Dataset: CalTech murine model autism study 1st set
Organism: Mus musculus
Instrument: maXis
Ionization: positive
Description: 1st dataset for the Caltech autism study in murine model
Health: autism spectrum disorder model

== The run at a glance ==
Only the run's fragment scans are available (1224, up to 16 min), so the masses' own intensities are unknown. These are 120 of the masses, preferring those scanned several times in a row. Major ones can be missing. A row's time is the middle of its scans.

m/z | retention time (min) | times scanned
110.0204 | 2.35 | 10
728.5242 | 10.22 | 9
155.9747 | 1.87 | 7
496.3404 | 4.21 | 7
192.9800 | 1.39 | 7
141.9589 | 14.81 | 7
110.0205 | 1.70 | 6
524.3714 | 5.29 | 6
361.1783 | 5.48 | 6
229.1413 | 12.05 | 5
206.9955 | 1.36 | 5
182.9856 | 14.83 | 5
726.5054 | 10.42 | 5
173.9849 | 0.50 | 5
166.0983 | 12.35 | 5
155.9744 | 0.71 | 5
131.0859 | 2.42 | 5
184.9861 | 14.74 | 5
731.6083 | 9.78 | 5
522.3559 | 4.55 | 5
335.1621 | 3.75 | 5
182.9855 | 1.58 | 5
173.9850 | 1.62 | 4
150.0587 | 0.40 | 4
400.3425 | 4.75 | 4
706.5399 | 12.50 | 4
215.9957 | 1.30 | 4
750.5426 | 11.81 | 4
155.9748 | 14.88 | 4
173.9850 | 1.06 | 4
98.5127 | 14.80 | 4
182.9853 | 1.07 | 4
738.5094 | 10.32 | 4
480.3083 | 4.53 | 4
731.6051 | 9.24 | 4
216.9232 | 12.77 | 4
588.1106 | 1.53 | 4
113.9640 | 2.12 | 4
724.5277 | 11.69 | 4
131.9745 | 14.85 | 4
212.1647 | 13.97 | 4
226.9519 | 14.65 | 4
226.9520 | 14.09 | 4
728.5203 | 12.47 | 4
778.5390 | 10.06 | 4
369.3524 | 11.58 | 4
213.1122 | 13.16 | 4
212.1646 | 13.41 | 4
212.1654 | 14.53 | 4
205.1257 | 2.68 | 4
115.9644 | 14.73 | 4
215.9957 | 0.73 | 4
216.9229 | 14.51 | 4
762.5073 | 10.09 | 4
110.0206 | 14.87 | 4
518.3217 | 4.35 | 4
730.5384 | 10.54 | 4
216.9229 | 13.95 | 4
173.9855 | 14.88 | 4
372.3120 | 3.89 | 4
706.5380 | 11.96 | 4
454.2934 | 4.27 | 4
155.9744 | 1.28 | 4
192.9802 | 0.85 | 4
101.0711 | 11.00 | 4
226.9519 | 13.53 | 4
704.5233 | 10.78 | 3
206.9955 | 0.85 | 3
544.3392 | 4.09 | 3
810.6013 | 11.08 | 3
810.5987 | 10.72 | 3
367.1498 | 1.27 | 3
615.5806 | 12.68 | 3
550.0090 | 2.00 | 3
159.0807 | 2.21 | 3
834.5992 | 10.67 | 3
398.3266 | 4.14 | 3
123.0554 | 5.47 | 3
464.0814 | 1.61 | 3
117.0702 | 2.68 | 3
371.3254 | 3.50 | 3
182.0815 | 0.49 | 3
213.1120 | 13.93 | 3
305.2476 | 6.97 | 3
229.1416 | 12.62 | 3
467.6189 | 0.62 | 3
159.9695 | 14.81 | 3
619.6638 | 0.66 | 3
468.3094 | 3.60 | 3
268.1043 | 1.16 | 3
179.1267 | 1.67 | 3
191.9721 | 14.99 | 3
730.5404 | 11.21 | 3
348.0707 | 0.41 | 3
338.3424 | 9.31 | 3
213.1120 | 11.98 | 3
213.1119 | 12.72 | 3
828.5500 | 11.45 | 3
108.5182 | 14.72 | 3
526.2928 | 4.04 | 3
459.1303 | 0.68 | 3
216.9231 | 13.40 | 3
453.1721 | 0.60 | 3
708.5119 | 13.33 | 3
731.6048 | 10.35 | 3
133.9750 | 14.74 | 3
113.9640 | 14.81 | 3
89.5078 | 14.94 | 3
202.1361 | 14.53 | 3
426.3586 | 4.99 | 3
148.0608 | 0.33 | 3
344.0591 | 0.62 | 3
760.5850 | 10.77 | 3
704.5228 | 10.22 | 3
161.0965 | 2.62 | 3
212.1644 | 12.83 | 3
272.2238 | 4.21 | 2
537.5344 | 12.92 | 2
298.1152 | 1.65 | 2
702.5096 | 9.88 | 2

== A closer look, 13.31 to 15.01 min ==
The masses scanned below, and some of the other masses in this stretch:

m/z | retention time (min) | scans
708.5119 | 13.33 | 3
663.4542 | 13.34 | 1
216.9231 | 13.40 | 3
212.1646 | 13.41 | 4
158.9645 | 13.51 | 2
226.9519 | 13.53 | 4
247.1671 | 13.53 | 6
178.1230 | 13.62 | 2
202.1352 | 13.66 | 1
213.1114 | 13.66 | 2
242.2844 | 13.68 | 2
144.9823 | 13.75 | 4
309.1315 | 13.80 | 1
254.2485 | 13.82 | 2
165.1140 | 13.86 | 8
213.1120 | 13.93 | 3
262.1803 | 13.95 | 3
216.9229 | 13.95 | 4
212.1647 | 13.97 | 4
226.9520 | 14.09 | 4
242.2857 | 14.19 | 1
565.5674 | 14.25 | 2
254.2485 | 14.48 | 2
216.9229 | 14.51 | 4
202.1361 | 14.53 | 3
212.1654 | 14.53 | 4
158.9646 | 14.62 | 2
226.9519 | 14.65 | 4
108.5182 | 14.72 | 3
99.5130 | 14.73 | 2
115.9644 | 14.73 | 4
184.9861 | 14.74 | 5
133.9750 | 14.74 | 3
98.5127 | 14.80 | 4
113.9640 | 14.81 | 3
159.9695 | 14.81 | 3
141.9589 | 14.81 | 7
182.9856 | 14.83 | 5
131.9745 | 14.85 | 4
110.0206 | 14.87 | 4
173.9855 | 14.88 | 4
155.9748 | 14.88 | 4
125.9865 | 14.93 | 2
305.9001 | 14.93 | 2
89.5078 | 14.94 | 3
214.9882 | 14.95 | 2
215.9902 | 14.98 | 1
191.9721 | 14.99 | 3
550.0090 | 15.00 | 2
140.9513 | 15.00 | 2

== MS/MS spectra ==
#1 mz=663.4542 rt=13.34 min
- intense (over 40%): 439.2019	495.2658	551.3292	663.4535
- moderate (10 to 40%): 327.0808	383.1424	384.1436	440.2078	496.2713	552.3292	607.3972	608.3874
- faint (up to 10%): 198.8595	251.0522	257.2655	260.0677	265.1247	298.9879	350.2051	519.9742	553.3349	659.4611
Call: [M+H]+ of C42H63O4P; a weak lead is Tris(2,4-di-tert-butylphenyl)phosphate, CC(C)(C)c1ccc(OP(=O)(Oc2ccc(C(C)(C)C)cc2C(C)(C)C)Oc2ccc(C(C)(C)C)cc2C(C)(C)C)c(C(C)(C)C)c1 or something close to it. Class: Organic phosphoric acids and derivatives.
Possible structures for C42H63O4P [M+H]+ (probability): Tris(2,4-di-tert-butylphenyl)phosphate, CC(C)(C)c1ccc(OP(=O)(Oc2ccc(C(C)(C)C)cc2C(C)(C)C)Oc2ccc(C(C)(C)C)cc2C(C)(C)C)c(C(C)(C)C)c1: 0.43 | not listed: 0.57
Peaks: m/z 439.2019 C26H32O4P+ | m/z 495.2658 C30H40O4P+ (C12H24 lost) | m/z 551.3292 C34H48O4P+ (C8H16 lost) | m/z 663.4535 C42H64O4P+ precursor

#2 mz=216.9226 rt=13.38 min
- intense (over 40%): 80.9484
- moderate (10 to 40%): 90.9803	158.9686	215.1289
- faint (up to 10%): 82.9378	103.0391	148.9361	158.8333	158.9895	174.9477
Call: Reads as salt cluster ion (C2H2O4ClNa4+).

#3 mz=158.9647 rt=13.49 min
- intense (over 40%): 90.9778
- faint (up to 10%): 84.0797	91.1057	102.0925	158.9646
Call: Likely salt cluster ion. A better scan would help confirm this.

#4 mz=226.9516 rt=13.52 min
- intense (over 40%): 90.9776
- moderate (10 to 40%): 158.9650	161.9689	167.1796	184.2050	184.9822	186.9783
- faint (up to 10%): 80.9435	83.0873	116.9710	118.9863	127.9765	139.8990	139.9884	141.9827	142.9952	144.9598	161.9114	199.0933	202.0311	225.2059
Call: Likely salt cluster ion. A better scan would help confirm this.

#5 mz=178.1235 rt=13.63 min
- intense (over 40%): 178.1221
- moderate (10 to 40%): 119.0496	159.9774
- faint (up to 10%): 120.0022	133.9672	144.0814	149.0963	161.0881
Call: Ion formula C11H16NO+; adduct and structure open. A better scan would help confirm this.

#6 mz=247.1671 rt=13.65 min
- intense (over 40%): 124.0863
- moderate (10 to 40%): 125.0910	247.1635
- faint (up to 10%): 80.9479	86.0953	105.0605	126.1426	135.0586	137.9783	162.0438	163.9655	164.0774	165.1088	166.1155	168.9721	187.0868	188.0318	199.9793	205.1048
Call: Best ion formula, uncertain: C12H19N6+. A better scan would help confirm this.
Peaks: m/z 86.0953 C5H12N+ (C7H7N5 lost) | m/z 124.0863 C6H10N3+ (C6H9N3 lost) | m/z 247.1635 C12H19N6+ precursor

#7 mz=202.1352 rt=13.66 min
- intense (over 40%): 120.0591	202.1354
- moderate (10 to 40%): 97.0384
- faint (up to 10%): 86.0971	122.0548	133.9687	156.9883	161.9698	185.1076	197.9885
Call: Best ion formula, uncertain: C11H21ClN+. A better scan would help confirm this. Much of the strong signal is not assigned to this ion.

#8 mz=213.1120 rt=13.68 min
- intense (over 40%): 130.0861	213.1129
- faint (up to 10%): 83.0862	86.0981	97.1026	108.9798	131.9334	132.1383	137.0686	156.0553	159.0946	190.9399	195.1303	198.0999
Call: Low-mass fragments fit 83.0862 C6H11+. No formula scored well. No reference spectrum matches.

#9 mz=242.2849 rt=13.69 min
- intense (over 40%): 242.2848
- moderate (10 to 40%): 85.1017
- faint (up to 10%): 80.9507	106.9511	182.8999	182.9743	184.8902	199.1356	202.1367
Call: Ion formula C16H36N+; adduct and structure open.

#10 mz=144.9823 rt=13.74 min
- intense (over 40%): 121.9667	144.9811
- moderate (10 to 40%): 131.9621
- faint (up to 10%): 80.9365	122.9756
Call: Likely inorganic or metal-containing ion.

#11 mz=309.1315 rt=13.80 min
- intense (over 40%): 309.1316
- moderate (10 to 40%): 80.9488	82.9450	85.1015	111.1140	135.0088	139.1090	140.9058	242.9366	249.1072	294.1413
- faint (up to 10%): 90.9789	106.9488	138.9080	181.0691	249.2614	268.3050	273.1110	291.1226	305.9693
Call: Neutral losses: 2 H2O to 273.1110. Low-mass fragments fit 85.1015 C6H13+. No formula scored well. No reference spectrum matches.

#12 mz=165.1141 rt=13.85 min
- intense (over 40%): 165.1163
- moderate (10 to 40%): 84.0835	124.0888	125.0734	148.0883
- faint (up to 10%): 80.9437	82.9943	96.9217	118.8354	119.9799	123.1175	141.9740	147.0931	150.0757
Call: Neutral losses: NH3 to 148.0883. Low-mass fragments fit 123.1175 C9H15+. No formula scored well. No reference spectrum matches.

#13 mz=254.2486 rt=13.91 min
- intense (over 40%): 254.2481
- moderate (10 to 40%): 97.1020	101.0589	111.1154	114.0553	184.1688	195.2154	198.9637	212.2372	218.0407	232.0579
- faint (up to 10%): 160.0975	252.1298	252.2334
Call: Best ion formula, uncertain: C16H32NO+. A better scan would help confirm this.

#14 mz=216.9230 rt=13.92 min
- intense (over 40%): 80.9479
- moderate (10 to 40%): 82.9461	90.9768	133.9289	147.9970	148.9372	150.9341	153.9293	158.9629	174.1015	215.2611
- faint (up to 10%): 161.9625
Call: Reads as salt cluster ion (C2O2ClF3Na3+). A better scan would help confirm this.

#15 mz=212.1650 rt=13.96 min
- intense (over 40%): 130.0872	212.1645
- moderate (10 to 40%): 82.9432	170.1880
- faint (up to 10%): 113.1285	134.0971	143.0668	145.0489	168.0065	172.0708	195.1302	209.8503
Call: Ion formula C12H22NO2+; adduct and structure open. A better scan would help confirm this.

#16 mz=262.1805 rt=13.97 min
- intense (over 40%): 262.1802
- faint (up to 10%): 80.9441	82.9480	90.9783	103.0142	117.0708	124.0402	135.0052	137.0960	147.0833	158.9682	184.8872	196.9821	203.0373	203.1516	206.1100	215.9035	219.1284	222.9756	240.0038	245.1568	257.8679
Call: Best ion formula, uncertain: C16H24NO2+.

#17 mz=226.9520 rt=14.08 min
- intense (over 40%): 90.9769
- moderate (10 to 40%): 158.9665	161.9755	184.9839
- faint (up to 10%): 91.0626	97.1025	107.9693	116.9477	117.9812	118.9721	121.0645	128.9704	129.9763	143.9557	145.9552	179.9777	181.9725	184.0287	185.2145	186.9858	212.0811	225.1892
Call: Likely salt cluster ion. A better scan would help confirm this.

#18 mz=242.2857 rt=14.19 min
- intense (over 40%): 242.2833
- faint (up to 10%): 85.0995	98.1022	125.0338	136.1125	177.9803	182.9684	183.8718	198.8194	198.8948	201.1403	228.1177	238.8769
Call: Best ion formula, uncertain: C16H36N+. A better scan would help confirm this.

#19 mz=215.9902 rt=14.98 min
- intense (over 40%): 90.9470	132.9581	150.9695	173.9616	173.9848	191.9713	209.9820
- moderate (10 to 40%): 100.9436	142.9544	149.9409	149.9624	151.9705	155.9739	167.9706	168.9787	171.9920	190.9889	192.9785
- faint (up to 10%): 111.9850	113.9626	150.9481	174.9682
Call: Likely inorganic or metal-containing ion.

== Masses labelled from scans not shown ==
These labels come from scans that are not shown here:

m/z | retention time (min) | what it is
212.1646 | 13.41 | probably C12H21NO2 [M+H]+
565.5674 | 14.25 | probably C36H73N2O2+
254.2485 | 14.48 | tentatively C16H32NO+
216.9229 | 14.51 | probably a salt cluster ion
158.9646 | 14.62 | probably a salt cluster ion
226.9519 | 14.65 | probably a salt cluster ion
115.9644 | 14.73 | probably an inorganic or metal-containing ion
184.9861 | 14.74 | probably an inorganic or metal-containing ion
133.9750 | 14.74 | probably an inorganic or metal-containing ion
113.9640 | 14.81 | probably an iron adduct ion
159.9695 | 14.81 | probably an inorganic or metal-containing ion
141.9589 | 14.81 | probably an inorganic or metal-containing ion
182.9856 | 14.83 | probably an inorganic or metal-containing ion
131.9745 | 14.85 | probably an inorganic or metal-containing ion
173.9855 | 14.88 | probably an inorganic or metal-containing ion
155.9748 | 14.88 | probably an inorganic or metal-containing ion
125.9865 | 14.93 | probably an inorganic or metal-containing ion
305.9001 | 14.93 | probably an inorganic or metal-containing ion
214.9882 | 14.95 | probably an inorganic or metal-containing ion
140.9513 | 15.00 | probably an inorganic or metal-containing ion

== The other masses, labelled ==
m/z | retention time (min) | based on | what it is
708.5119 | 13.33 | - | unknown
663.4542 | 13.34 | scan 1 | tentatively Tris(2,4-di-tert-butylphenyl)phosphate or an isomer, C42H63O4P [M+H]+, usually a lab contaminant
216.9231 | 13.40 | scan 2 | probably a salt cluster ion
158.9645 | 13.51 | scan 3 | probably a salt cluster ion
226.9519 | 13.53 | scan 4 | probably a salt cluster ion
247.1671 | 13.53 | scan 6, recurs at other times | tentatively C12H19N6+ (perhaps background, or a peak's tail)
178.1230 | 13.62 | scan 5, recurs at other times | probably C11H16NO+ (perhaps background, or a peak's tail)
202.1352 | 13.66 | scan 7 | tentatively C11H21ClN+ (the spectrum may be mixed)
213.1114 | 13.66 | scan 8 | unknown
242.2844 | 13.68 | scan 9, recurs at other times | probably C16H36N+ (perhaps background, or a peak's tail)
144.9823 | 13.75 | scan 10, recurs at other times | probably an inorganic or metal-containing ion (perhaps background, or a peak's tail)
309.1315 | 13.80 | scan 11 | unknown
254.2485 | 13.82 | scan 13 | tentatively C16H32NO+
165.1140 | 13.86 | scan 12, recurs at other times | unknown (perhaps background, or a peak's tail)
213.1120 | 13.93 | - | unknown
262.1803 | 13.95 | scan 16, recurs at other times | tentatively C16H24NO2+ (perhaps background, or a peak's tail)
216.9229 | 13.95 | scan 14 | probably a salt cluster ion
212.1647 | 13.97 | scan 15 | probably C12H22NO2+
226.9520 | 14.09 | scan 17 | probably a salt cluster ion
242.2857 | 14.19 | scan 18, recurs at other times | tentatively C16H36N+ (perhaps background, or a peak's tail)
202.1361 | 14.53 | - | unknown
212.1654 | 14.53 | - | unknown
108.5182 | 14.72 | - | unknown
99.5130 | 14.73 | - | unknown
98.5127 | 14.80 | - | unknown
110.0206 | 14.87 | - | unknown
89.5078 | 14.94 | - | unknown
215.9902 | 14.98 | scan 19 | probably an inorganic or metal-containing ion
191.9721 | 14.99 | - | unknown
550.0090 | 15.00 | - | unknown